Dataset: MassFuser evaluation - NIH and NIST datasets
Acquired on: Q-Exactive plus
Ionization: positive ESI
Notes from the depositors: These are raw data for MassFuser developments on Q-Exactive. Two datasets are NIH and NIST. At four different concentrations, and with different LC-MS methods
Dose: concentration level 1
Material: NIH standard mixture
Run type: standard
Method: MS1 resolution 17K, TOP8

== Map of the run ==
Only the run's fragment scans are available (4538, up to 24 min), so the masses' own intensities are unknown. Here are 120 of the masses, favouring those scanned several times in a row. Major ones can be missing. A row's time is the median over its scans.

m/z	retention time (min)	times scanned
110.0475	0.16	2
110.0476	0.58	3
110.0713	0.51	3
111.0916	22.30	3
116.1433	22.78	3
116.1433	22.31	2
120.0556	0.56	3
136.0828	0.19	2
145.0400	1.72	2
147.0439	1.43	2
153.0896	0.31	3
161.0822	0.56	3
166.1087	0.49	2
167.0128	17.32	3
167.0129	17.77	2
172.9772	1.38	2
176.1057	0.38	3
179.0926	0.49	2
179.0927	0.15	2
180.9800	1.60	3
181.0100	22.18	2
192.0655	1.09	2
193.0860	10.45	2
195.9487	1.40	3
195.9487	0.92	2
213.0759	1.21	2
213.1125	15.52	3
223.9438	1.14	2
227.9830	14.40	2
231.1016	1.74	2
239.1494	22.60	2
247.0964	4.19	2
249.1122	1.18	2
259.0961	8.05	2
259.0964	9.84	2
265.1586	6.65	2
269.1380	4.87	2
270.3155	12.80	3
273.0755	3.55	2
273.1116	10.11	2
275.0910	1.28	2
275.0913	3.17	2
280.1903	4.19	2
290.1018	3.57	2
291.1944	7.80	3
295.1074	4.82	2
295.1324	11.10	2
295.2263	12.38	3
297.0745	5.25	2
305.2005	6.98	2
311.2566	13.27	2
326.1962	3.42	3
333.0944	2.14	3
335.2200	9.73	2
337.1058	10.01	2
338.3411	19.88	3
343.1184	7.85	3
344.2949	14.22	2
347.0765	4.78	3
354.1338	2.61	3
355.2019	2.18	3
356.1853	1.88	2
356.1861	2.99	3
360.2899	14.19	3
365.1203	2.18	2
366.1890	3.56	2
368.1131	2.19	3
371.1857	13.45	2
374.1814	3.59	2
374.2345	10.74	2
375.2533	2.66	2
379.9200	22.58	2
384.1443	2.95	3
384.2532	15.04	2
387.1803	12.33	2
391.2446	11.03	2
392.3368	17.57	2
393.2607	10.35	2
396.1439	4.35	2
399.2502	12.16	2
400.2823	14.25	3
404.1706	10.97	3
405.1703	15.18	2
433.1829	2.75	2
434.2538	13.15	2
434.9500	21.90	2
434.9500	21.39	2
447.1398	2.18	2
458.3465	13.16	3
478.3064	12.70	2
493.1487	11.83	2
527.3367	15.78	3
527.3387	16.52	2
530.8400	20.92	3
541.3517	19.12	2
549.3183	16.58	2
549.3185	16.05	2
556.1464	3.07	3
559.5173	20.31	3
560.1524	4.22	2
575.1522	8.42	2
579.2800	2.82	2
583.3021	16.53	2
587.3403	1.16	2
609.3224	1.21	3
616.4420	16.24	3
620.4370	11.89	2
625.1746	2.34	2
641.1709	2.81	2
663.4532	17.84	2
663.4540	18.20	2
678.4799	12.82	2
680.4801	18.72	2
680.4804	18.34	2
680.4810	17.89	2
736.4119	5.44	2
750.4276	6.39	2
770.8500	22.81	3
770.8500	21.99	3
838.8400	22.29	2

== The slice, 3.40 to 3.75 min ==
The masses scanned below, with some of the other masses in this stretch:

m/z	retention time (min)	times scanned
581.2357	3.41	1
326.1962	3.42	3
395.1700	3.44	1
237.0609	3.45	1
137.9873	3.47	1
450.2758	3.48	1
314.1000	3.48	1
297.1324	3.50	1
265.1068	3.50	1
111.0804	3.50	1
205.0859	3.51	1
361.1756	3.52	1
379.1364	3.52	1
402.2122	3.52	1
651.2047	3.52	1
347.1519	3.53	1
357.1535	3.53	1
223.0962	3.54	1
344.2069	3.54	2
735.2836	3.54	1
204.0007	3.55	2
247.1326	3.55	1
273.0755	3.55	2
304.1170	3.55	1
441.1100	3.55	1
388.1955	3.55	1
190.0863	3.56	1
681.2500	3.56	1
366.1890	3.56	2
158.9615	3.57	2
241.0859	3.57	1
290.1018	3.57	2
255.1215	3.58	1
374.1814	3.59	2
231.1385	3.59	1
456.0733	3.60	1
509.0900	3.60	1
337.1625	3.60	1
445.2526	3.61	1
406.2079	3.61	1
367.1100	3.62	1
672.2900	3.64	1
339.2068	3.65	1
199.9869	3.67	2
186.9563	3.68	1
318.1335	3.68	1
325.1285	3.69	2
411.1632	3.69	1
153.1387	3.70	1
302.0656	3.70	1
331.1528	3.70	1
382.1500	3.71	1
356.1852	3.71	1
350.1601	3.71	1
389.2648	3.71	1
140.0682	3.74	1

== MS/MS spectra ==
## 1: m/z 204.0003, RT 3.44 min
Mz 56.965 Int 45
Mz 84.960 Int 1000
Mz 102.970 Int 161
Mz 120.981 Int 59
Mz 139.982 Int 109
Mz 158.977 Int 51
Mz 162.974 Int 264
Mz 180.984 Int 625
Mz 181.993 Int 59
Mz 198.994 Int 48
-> Reads as inorganic or metal-containing ion.

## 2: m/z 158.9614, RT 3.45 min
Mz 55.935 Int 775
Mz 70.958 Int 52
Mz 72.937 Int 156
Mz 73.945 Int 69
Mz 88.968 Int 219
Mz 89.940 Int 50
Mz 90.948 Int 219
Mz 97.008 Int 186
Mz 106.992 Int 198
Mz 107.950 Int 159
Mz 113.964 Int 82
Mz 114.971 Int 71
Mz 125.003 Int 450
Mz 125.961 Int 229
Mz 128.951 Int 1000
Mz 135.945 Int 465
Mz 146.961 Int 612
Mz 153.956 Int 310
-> Reads as salt cluster ion.

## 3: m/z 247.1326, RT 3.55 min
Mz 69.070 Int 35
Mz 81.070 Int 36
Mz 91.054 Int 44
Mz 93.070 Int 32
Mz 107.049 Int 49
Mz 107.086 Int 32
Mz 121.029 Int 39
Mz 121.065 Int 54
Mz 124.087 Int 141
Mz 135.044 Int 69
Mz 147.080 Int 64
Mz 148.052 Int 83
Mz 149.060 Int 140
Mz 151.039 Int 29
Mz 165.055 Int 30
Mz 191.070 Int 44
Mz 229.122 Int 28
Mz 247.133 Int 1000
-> Ion formula C15H19O3+; adduct and structure open.
Peak assignments:
  m/z 69.070 C5H9+ loss of C10H10O3
  m/z 81.070 C6H9+ loss of C9H10O3
  m/z 91.054 C7H7+ loss of C8H12O3
  m/z 93.070 C7H9+ loss of C8H10O3
  m/z 107.049 C7H7O+ loss of C8H12O2
  m/z 107.086 C8H11+ loss of C7H8O3
  m/z 121.029 C7H5O2+ loss of C8H14O
  m/z 121.065 C8H9O+ loss of C7H10O2
  m/z 135.044 C8H7O2+ loss of C7H12O
  m/z 147.080 C10H11O+ loss of C5H8O2
  m/z 148.052 C9H8O2+•
  m/z 149.060 C9H9O2+ loss of C6H10O
  m/z 151.039 C8H7O3+ loss of C7H12
  m/z 165.055 C9H9O3+ loss of C6H10
  m/z 191.070 C11H11O3+ loss of C4H8
  m/z 229.122 C15H17O2+ loss of H2O
  m/z 247.133 C15H19O3+ (precursor)

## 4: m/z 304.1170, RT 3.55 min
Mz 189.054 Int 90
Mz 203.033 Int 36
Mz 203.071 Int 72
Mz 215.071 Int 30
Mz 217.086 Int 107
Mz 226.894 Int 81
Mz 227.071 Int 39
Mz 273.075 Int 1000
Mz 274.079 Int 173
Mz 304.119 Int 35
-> Best ion formula, uncertain: C16H18NO5+.
Peak assignments:
  m/z 189.054 C11H9O3+ loss of C5H9NO2
  m/z 203.071 C12H11O3+ loss of C4H7NO2
  m/z 217.086 C13H13O3+ loss of C3H5NO2
  m/z 273.075 C15H13O5+ loss of CH5N
  m/z 304.119 C16H18NO5+ (precursor)

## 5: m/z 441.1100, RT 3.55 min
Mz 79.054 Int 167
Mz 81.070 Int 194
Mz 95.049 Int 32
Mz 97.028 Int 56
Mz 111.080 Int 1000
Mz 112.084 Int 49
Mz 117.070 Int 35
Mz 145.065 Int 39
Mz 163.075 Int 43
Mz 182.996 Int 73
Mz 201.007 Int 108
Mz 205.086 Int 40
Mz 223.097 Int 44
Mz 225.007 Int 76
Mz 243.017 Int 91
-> By mass alone: 111.080 C7H11O+, 97.028 C5H5O2+, 81.070 C6H9+, 79.054 C6H7+. No formula scored well. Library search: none.

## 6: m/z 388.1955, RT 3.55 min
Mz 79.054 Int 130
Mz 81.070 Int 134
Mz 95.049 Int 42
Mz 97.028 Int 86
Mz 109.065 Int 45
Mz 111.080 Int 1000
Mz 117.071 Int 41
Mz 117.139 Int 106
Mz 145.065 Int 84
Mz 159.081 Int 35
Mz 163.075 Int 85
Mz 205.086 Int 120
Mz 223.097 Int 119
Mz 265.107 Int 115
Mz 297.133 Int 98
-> Ion C18H30NO8+, likely [M+NH4]+ of C18H26O8; structure open.
Possible structures for C18H26O8 [M+NH4]+ (probability):
  CCC(=O)OC(C=CC(OC)C(O)C1CC=CC(=O)O1)C(C)OC(C)=O (in silico) 0.17
  CCC(=O)OC(C)C(C=CC(OC)C(O)C1CC=CC(=O)O1)OC(C)=O (in silico) 0.03
  something else 0.80
Peak assignments:
  m/z 79.054 C6H7+
  m/z 81.070 C6H9+
  m/z 95.049 C6H7O+
  m/z 97.028 C5H5O2+
  m/z 109.065 C7H9O+
  m/z 111.080 C7H11O+
  m/z 117.071 C9H9+
  m/z 145.065 C10H9O+
  m/z 163.075 C10H11O2+
  m/z 205.086 C12H13O3+
  m/z 223.097 C12H15O4+ loss of C6H15NO4
  m/z 297.133 C15H21O6+ loss of C3H9NO2

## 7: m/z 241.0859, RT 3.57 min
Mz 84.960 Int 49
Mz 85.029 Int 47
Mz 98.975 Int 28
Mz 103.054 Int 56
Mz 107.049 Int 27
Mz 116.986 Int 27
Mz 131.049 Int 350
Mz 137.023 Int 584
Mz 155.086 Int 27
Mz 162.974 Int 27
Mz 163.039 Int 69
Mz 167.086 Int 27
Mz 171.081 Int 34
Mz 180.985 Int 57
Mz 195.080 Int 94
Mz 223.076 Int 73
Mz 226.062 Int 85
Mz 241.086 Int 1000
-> [M+H]+ of C15H12O3; a weak lead is 7-Hydroxyflavanone, O=C1CC(c2ccccc2)Oc2cc(O)ccc21 or something close to it.
Possible structures for C15H12O3 [M+H]+ (probability):
  7-Hydroxyflavanone, O=C1CC(c2ccccc2)Oc2cc(O)ccc21 0.28
  6-Hydroxyflavanone, O=C1CC(c2ccccc2)Oc2ccc(O)cc21 0.12
  2',4'-Dihydroxychalcone, O=C(C=Cc1ccccc1)c1ccc(O)cc1O 0.08
  something else 0.52
Peak assignments:
  m/z 85.029 C4H5O2+ loss of C11H8O
  m/z 103.054 C8H7+ loss of C7H6O3
  m/z 107.049 C7H7O+ loss of C8H6O2
  m/z 131.049 C9H7O+ loss of C6H6O2
  m/z 137.023 C7H5O3+ loss of C8H8
  m/z 155.086 C12H11+ loss of C3H2O3
  m/z 163.039 C9H7O3+ loss of C6H6
  m/z 167.086 C13H11+ loss of C2H2O3
  m/z 171.081 C12H11O+ loss of C3H2O2
  m/z 195.080 C14H11O+ loss of CH2O2
  m/z 223.076 C15H11O2+ loss of H2O
  m/z 226.062 C14H10O3+•
  m/z 241.086 C15H13O3+ (precursor)

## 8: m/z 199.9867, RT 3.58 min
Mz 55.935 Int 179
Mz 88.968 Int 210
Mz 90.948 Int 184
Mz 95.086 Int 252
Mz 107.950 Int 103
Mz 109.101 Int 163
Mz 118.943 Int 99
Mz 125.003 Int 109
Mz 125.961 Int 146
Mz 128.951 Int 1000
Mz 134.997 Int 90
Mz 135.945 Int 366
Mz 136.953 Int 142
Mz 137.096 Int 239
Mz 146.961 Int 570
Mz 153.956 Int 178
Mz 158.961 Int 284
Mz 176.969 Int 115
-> Reads as inorganic or metal-containing ion.

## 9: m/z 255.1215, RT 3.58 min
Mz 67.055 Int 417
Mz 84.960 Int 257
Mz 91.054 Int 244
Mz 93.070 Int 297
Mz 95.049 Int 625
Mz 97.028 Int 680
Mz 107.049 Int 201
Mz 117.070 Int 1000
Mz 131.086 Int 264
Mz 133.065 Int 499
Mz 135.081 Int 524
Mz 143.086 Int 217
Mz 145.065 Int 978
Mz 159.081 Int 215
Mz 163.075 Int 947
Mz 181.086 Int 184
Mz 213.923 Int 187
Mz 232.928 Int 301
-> Best ion formula, uncertain: C13H19O5+. Another ion of the same compound would help confirm this.
Peak assignments:
  m/z 67.055 C5H7+ loss of C8H12O5
  m/z 91.054 C7H7+ loss of C6H12O5
  m/z 93.070 C7H9+ loss of C6H10O5
  m/z 95.049 C6H7O+ loss of C7H12O4
  m/z 97.028 C5H5O2+ loss of C8H14O3
  m/z 107.049 C7H7O+ loss of C6H12O4
  m/z 117.070 C9H9+ loss of C4H10O5
  m/z 131.086 C10H11+ loss of C3H8O5
  m/z 133.065 C9H9O+ loss of C4H10O4
  m/z 135.081 C9H11O+ loss of C4H8O4
  m/z 143.086 C11H11+
  m/z 145.065 C10H9O+
  m/z 159.081 C11H11O+
  m/z 163.075 C10H11O2+ loss of C3H8O3
  m/z 181.086 C10H13O3+ loss of C3H6O2

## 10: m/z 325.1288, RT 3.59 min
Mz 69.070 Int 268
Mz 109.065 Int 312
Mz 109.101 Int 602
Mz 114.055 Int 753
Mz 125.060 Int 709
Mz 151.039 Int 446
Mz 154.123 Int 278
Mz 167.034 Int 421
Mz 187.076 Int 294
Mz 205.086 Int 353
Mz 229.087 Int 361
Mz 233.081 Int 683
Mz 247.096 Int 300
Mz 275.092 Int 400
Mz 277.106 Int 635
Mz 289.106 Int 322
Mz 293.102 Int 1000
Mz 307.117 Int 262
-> Ion C16H21O7+, likely [M+H]+ of C16H20O7; structure open.
Peak assignments:
  m/z 69.070 C5H9+
  m/z 109.065 C7H9O+
  m/z 109.101 C8H13+
  m/z 125.060 C7H9O2+
  m/z 151.039 C8H7O3+ loss of C8H14O4
  m/z 167.034 C8H7O4+ loss of C8H14O3
  m/z 187.076 C12H11O2+ loss of C4H10O5
  m/z 205.086 C12H13O3+ loss of C4H8O4
  m/z 229.087 C14H13O3+
  m/z 233.081 C13H13O4+ loss of C3H8O3
  m/z 247.096 C14H15O4+ loss of C2H6O3
  m/z 275.092 C15H15O5+
  m/z 277.106 C15H17O5+ loss of CH4O2
  m/z 289.106 C16H17O5+ loss of 2 H2O
  m/z 293.102 C15H17O6+ loss of CH4O
  m/z 307.117 C16H19O6+ loss of H2O

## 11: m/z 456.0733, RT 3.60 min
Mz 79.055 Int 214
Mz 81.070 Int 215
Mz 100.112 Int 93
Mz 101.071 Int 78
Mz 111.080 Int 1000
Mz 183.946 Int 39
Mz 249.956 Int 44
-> By mass alone: 111.080 C7H11O+, 101.071 C4H9N2O+, 100.112 C6H14N+, 81.070 C6H9+, 79.055 C6H7+. Ranked ion formulas (unconfirmed): C14H22N3O10S2+ 0.23. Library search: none.

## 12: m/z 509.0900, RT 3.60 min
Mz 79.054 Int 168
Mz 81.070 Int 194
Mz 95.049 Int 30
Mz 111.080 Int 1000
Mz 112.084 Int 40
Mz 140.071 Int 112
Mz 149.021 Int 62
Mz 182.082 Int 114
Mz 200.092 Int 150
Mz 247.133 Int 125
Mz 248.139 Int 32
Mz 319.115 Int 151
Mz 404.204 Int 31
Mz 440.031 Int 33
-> By mass alone: 140.071 C7H10NO2+, 111.080 C7H11O+, 81.070 C6H9+, 79.054 C6H7+. No formula scored well. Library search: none.

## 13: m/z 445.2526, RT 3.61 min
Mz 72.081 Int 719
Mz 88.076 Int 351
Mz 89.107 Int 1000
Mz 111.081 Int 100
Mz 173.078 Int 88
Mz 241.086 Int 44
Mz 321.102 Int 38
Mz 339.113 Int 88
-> By mass alone: 111.081 C7H11O+, 89.107 C4H13N2+, 88.076 C4H10NO+, 72.081 C4H10N+. No formula scored well. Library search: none.

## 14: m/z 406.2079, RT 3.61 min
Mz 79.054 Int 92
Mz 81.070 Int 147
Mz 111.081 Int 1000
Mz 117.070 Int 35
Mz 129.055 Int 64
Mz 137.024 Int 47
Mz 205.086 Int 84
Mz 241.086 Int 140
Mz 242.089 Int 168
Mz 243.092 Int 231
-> Ion C18H32NO9+, likely [M+NH4]+ of C18H28O9; structure open. Another ion of the same compound would help confirm this.
Peak assignments:
  m/z 79.054 C6H7+
  m/z 81.070 C6H9+
  m/z 111.081 C7H11O+
  m/z 129.055 C6H9O3+
  m/z 137.024 C7H5O3+
  m/z 205.086 C12H13O3+

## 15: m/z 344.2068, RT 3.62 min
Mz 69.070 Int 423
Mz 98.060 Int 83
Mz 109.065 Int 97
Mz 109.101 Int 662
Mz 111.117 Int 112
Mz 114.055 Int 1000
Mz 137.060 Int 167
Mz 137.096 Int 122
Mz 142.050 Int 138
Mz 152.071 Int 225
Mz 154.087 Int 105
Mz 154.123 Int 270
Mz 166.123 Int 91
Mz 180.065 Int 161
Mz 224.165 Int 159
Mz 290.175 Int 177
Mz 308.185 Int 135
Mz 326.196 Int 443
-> [M+H]+, C17H29NO6, CCC=C(C)C(O)C(C)C(=O)NCC(=O)C(C)C(O)C(C)C(=O)O, 3-hydroxy-6-[[(E)-3-hydroxy-2,4-dimethylhept-4-enoyl]amino]-2,4-dimethyl-5-oxohexanoic acid [level 2].
Peak assignments:
  m/z 69.070 C5H9+ (piece *C(C)=CCC)
  m/z 98.060 C5H8NO+
  m/z 109.065 C7H9O+
  m/z 109.101 C8H13+
  m/z 111.117 C8H15+
  m/z 114.055 C5H8NO2+
  m/z 137.060 C8H9O2+
  m/z 137.096 C9H13O+
  m/z 142.050 C6H8NO3+
  m/z 152.071 C8H10NO2+ loss of C9H20O4
  m/z 154.087 C8H12NO2+ loss of C9H18O4
  m/z 154.123 C9H16NO+ loss of C8H14O5
  m/z 166.123 C10H16NO+ loss of C7H14O5
  m/z 180.065 C9H10NO3+
  m/z 224.165 C13H22NO2+ loss of C4H8O4
  m/z 290.175 C17H24NO3+ loss of 3 H2O
  m/z 308.185 C17H26NO4+ loss of 2 H2O
  m/z 326.196 C17H28NO5+ loss of H2O

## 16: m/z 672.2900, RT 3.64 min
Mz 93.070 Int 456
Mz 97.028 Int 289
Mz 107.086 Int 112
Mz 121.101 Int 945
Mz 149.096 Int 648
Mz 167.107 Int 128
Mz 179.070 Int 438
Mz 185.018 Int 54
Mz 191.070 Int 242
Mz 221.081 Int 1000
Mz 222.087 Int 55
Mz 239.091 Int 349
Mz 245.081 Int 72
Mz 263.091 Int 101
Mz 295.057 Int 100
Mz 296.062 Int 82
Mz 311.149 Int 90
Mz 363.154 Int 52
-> By mass alone: 167.107 C10H15O2+, 149.096 C10H13O+, 121.101 C9H13+, 107.086 C8H11+, 97.028 C5H5O2+, 93.070 C7H9+. Ranked ion formulas (unconfirmed): C35H43N3NaO9+ 0.19. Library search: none.

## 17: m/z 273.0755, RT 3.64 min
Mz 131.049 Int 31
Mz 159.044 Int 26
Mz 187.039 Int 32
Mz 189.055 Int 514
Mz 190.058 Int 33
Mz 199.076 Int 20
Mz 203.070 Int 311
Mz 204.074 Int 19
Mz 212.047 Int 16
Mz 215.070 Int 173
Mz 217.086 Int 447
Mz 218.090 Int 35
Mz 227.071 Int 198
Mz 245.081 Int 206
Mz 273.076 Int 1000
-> C15H12O5, seen as [M+H]+. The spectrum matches 7-methoxy-8-(3-methyl-5-oxo-2H-furan-4-yl)chromen-2-one, O=C1OCC(C)=C1c1c(OC)ccc2ccc(=O)oc12 (MSI level 2).
Peak assignments:
  m/z 131.049 C9H7O+ loss of C6H6O4
  m/z 159.044 C10H7O2+ loss of C5H6O3
  m/z 187.039 C11H7O3+ loss of C4H6O2
  m/z 189.055 C11H9O3+ loss of C4H4O2
  m/z 199.076 C13H11O2+ loss of C2H2O3
  m/z 203.070 C12H11O3+ loss of C3H2O2
  m/z 215.070 C13H11O3+ loss of C2H2O2
  m/z 217.086 C13H13O3+ loss of C2O2
  m/z 227.071 C14H11O3+ loss of CH2O2
  m/z 245.081 C14H13O4+ loss of CO
  m/z 273.076 C15H13O5+ (precursor)

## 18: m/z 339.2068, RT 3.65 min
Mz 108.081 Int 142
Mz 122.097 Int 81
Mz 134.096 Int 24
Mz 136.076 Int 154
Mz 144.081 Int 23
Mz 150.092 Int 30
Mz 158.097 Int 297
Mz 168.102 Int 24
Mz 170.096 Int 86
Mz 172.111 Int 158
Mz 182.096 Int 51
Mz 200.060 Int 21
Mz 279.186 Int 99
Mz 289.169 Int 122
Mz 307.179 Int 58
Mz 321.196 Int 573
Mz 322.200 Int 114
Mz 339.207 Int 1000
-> Ion C21H27N2O2+, likely [M+H]+ of C21H26N2O2; structure open.
Possible structures for C21H26N2O2 [M+H]+ (probability):
  CC=C1CN2C3CC1C(C(O)OC)C2Cc1c3n(C)c2ccccc12 (in silico) 0.08
  Cn1c2c(c3ccccc31)CCC1C(CO)C3CC2N1CC3=CCO 0.04
  something else 0.88
Peak assignments:
  m/z 108.081 C7H10N+
  m/z 122.097 C8H12N+
  m/z 134.096 C9H12N+
  m/z 136.076 C8H10NO+
  m/z 150.092 C9H12NO+ loss of C12H15NO
  m/z 158.097 C11H12N+ loss of C10H15NO2
  m/z 168.102 C9H14NO2+ loss of C12H13N
  m/z 170.096 C12H12N+ loss of C9H15NO2
  m/z 172.111 C12H14N+ loss of C9H13NO2
  m/z 182.096 C13H12N+ loss of C8H15NO2
  m/z 279.186 C19H23N2+ loss of C2H4O2
  m/z 289.169 C20H21N2+
  m/z 307.179 C20H23N2O+ loss of CH4O
  m/z 321.196 C21H25N2O+ loss of H2O
  m/z 339.207 C21H27N2O2+ (precursor)

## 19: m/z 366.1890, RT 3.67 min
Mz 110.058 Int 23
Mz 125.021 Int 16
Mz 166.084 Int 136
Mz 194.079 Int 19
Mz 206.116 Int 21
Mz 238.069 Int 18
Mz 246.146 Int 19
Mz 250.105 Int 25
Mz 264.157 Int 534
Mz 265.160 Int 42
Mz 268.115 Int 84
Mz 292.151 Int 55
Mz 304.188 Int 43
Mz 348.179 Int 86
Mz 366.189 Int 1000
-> Appears at about the same time as scan 15, and together they fit one molecule, C17H29NO6, as [M+H]+ there and [M+Na]+ here. Putatively 3-hydroxy-6-[[(E)-3-hydroxy-2,4-dimethylhept-4-enoyl]amino]-2,4-dimethyl-5-oxohexanoic acid (C17H29NO6, [M+Na]+): CCC=C(C)C(O)C(C)C(=O)NCC(=O)C(C)C(O)C(C)C(=O)O.
Peak assignments:
  m/z 110.058 C4H9NNaO+
  m/z 125.021 C4H6NaO3+
  m/z 166.084 C7H13NNaO2+
  m/z 194.079 C8H13NNaO3+ loss of C9H16O3
  m/z 206.116 C10H17NNaO2+ loss of C7H12O4
  m/z 238.069 C9H13NNaO5+ loss of C8H16O
  m/z 246.146 C13H21NNaO2+ loss of C4H8O4
  m/z 250.105 C11H17NNaO4+ loss of C6H12O2
  m/z 264.157 C13H23NNaO3+ loss of C4H6O3
  m/z 268.115 C11H19NNaO5+ loss of C6H10O
  m/z 292.151 C14H23NNaO4+ loss of C3H6O2
  m/z 348.179 C17H27NNaO5+ loss of H2O
  m/z 366.189 C17H29NNaO6+ (precursor)

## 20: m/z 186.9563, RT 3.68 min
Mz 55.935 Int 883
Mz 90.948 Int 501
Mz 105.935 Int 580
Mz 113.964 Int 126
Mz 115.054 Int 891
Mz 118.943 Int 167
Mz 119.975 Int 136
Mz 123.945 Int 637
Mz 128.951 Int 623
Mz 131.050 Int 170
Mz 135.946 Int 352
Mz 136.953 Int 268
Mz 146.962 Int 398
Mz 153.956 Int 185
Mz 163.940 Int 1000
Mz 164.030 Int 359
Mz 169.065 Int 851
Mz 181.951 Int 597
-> Reads as inorganic or metal-containing ion.

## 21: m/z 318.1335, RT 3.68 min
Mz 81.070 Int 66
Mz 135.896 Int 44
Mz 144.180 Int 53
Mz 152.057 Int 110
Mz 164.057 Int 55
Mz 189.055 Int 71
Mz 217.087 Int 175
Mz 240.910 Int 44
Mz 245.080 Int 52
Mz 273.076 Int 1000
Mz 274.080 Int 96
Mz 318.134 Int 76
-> Ion formula C17H20NO5+; adduct and structure open.
Peak assignments:
  m/z 81.070 C6H9+
  m/z 189.055 C11H9O3+ loss of C6H11NO2
  m/z 217.087 C13H13O3+ loss of C4H7NO2
  m/z 245.080 C14H13O4+ loss of C3H7NO
  m/z 273.076 C15H13O5+ loss of C2H7N
  m/z 318.134 C17H20NO5+ (precursor)

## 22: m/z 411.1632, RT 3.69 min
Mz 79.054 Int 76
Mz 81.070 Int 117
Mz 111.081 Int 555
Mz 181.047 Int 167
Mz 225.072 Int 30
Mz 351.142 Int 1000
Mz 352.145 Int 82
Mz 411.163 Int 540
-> Elutes with scan 14, and the two masses fit one molecule, C18H28O9, as [M+NH4]+ there and [M+Na]+ here. So this ion is probably C18H28NaO9+.
Peak assignments:
  m/z 79.054 C6H7+
  m/z 81.070 C6H9+
  m/z 111.081 C7H11O+
  m/z 181.047 C7H10NaO4+
  m/z 351.142 C16H24NaO7+ loss of C2H4O2
  m/z 411.163 C18H28NaO9+ (precursor)

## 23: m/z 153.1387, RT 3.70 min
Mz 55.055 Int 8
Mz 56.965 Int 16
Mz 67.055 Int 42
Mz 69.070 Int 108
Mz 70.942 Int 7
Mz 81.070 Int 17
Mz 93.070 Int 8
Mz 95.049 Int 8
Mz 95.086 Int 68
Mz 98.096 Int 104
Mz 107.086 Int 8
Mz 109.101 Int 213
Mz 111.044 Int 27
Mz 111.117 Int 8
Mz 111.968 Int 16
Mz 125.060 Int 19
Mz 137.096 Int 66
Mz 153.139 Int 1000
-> Ion formula C9H17N2+; adduct and structure open.
Peak assignments:
  m/z 67.055 C5H7+ loss of C4H10N2
  m/z 69.070 C5H9+ loss of C4H8N2
  m/z 81.070 C6H9+ loss of C3H8N2
  m/z 95.086 C7H11+ loss of C2H6N2
  m/z 98.096 C6H12N+ loss of C3H5N
  m/z 109.101 C8H13+ loss of CH4N2
  m/z 153.139 C9H17N2+ (precursor)

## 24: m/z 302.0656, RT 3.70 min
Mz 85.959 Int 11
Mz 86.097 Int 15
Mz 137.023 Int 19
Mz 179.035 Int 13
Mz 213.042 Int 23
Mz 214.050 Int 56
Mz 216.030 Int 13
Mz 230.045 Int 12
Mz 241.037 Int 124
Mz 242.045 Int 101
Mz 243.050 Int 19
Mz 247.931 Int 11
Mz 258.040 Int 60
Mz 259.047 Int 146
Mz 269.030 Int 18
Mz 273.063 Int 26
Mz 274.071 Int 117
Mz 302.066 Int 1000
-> C15H12NO6+ fits the precursor's mass; [M+H]+ of C15H11NO6. Structure not assigned.
Peak assignments:
  m/z 137.023 C7H5O3+ loss of C8H7NO3
  m/z 213.042 C12H7NO3+•
  m/z 214.050 C12H8NO3+ loss of C3H4O3
  m/z 216.030 C11H6NO4+ loss of C4H6O2
  m/z 230.045 C12H8NO4+ loss of C3H4O2
  m/z 241.037 C13H7NO4+•
  m/z 242.045 C13H8NO4+ loss of C2H4O2
  m/z 258.040 C13H8NO5+ loss of C2H4O
  m/z 259.047 C13H9NO5+•
  m/z 273.063 C14H11NO5+•
  m/z 274.071 C14H12NO5+ loss of CO
  m/z 302.066 C15H12NO6+ (precursor)

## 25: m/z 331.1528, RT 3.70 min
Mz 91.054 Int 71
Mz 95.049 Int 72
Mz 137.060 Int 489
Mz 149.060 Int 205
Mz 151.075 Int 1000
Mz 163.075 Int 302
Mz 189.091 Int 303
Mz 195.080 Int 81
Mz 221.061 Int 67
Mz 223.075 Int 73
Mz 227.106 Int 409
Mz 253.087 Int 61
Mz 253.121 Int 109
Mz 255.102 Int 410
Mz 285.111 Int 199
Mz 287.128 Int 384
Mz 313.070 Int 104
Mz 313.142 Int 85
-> Ion C19H23O5+, likely [M+H]+ of C19H22O5; structure open.
Peak assignments:
  m/z 91.054 C7H7+
  m/z 95.049 C6H7O+
  m/z 137.060 C8H9O2+ loss of C11H14O3
  m/z 149.060 C9H9O2+ loss of C10H14O3
  m/z 151.075 C9H11O2+ loss of C10H12O3
  m/z 163.075 C10H11O2+ loss of C9H12O3
  m/z 189.091 C12H13O2+ loss of C7H10O3
  m/z 195.080 C14H11O+ loss of C5H12O4
  m/z 227.106 C15H15O2+ loss of C4H8O3
  m/z 253.087 C16H13O3+
  m/z 253.121 C17H17O2+ loss of C2H6O3
  m/z 255.102 C16H15O3+ loss of C3H8O2
  m/z 285.111 C17H17O4+ loss of C2H6O
  m/z 287.128 C17H19O4+ loss of C2H4O

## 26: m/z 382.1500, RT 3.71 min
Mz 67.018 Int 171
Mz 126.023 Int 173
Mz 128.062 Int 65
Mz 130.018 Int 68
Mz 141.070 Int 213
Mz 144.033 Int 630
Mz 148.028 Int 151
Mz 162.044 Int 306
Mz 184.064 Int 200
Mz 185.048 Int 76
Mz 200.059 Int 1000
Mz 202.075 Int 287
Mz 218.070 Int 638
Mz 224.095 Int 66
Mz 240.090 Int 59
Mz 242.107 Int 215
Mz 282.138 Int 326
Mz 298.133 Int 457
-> By mass alone: 141.070 C11H9+, 67.018 C4H3O+. No formula scored well. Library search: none.

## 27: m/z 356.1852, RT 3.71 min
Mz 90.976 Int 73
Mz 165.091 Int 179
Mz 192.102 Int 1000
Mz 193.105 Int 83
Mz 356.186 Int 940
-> Ion formula C21H26NO4+; adduct and structure open.
Peak assignments:
  m/z 165.091 C10H13O2+ loss of C11H13NO2
  m/z 192.102 C11H14NO2+ loss of C10H12O2
  m/z 356.186 C21H26NO4+ (precursor)

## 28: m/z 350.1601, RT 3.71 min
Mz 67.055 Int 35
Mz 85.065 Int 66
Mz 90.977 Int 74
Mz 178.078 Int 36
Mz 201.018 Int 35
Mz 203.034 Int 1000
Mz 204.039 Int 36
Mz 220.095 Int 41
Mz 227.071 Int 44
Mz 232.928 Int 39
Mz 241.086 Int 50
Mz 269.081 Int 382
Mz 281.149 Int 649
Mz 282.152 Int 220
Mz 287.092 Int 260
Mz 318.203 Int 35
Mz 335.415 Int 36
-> Tentatively CCOC(C)(C)C(O)COc1c2occc2cc2ccc(=O)oc12 (C18H20O6, [M+NH4]+).
Possible structures for C18H20O6 [M+NH4]+ (probability):
  CCOC(C)(C)C(O)COc1c2occc2cc2ccc(=O)oc12 0.53
  something else 0.47
Peak assignments:
  m/z 85.065 C5H9O+
  m/z 203.034 C11H7O4+ loss of C7H17NO2
  m/z 241.086 C15H13O3+
  m/z 269.081 C16H13O4+
  m/z 287.092 C16H15O5+

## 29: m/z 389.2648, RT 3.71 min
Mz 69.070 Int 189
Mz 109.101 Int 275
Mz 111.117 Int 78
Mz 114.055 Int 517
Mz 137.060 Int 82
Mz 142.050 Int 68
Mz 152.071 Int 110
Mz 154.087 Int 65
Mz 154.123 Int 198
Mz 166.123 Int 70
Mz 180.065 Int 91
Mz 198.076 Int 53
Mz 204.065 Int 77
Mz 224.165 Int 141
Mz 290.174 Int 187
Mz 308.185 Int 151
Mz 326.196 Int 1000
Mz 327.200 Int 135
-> Ranked ion formulas (unconfirmed): C19H37N2O6+ 0.60. If right, neutral C19H36N2O6, [M+H]+. If C19H37N2O6+: fragments: 326.196 C17H28NO5+, 308.185 C17H26NO4+, 290.174 C17H24NO3+, 224.165 C13H22NO2+, 204.065 C11H10NO3+, 198.076 C9H12NO4+, 180.065 C9H10NO3+, 166.123 C10H16NO+, 154.123 C9H16NO+, 154.087 C8H12NO2+, 152.071 C8H10NO2+, 142.050 C6H8NO3+, 137.060 C8H9O2+, 114.055 C5H8NO2+, 111.117 C8H15+, 109.101 C8H13+, 69.070 C5H9+. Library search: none.

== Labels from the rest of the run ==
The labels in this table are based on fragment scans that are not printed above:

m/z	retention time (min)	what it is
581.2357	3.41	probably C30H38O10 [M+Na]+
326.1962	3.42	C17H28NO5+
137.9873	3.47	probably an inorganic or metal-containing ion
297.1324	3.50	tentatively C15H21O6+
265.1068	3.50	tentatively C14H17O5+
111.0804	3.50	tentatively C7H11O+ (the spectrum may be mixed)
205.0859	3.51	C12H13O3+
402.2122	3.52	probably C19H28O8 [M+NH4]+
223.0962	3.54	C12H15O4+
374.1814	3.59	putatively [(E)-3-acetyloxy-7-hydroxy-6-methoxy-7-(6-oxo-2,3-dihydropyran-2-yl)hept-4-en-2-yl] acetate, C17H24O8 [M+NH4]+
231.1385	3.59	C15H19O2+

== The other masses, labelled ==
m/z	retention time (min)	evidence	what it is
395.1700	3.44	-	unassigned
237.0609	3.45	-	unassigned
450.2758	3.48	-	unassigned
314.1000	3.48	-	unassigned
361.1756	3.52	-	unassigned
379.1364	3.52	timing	probably [M+Na]+ of the molecule that gives 374.1814 (C17H24O8)
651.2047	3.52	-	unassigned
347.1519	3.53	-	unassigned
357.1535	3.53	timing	probably [M+H]+ of the molecule that gives 374.1814 (C17H24O8)
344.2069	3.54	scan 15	putatively 3-hydroxy-6-[[(E)-3-hydroxy-2,4-dimethylhept-4-enoyl]amino]-2,4-dimethyl-5-oxohexanoic acid, C17H29NO6 [M+H]+
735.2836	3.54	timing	probably [2M+Na]+ of the molecule that gives 374.1814 (C17H24O8)
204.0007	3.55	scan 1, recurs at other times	probably an inorganic or metal-containing ion (perhaps background, or a peak's tail)
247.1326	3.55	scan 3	C15H19O3+
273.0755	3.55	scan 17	putatively 7-methoxy-8-(3-methyl-5-oxo-2H-furan-4-yl)chromen-2-one, C15H12O5 [M+H]+
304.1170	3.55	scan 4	tentatively C16H18NO5+
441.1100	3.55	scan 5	unassigned
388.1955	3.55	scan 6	probably C18H26O8 [M+NH4]+
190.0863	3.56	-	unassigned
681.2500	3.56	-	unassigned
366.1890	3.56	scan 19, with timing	probably [M+Na]+ of the molecule that gives 344.2069 (C17H29NO6)
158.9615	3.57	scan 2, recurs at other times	probably a salt cluster ion (perhaps background, or a peak's tail)
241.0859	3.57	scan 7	tentatively 7-Hydroxyflavanone or an isomer, C15H12O3 [M+H]+
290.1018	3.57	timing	probably [M+NH4]+ of the molecule that gives 273.0755 (C15H12O5)
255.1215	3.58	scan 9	tentatively C13H19O5+
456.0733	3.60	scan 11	unassigned
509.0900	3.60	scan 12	unassigned
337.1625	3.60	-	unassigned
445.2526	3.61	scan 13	unassigned
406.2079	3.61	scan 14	probably C18H28O9 [M+NH4]+
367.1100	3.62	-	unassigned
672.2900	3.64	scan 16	unassigned
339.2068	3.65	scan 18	probably C21H26N2O2 [M+H]+
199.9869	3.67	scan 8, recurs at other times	probably an inorganic or metal-containing ion (perhaps background, or a peak's tail)
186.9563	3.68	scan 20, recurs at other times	probably an inorganic or metal-containing ion (perhaps background, or a peak's tail)
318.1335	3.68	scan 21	C17H20NO5+
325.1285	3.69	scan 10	probably C16H20O7 [M+H]+
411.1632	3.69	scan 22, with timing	probably [M+Na]+ of the molecule that gives 406.2079 (C18H28O9)
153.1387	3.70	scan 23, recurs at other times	C9H17N2+ (perhaps background, or a peak's tail)
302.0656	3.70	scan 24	probably C15H11NO6 [M+H]+
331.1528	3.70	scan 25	probably C19H22O5 [M+H]+
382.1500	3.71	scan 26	unassigned
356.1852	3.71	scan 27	C21H26NO4+
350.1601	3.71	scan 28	tentatively CCOC(C)(C)C(O)COc1c2occc2cc2ccc(=O)oc12, C18H20O6 [M+NH4]+
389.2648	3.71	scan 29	unassigned
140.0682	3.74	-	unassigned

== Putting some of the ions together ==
- At 3.54 min, 2 masses probably come from one molecule, putatively 3-hydroxy-6-[[(E)-3-hydroxy-2,4-dimethylhept-4-enoyl]amino]-2,4-dimethyl-5-oxohexanoic acid (C17H29NO6): 344.2069 [M+H]+ and 366.1890 [M+Na]+.
- At 3.55 min, 2 masses probably come from one molecule, putatively 7-methoxy-8-(3-methyl-5-oxo-2H-furan-4-yl)chromen-2-one (C15H12O5): 273.0755 [M+H]+ and 290.1018 [M+NH4]+.
- At 3.59 min, 4 masses probably come from one molecule, putatively [(E)-3-acetyloxy-7-hydroxy-6-methoxy-7-(6-oxo-2,3-dihydropyran-2-yl)hept-4-en-2-yl] acetate (C17H24O8): 374.1814 [M+NH4]+, 357.1535 [M+H]+, 379.1364 [M+Na]+ and 735.2836 [2M+Na]+.
- At 3.61 min, 2 masses probably come from one molecule, C18H28O9: 406.2079 [M+NH4]+ and 411.1632 [M+Na]+.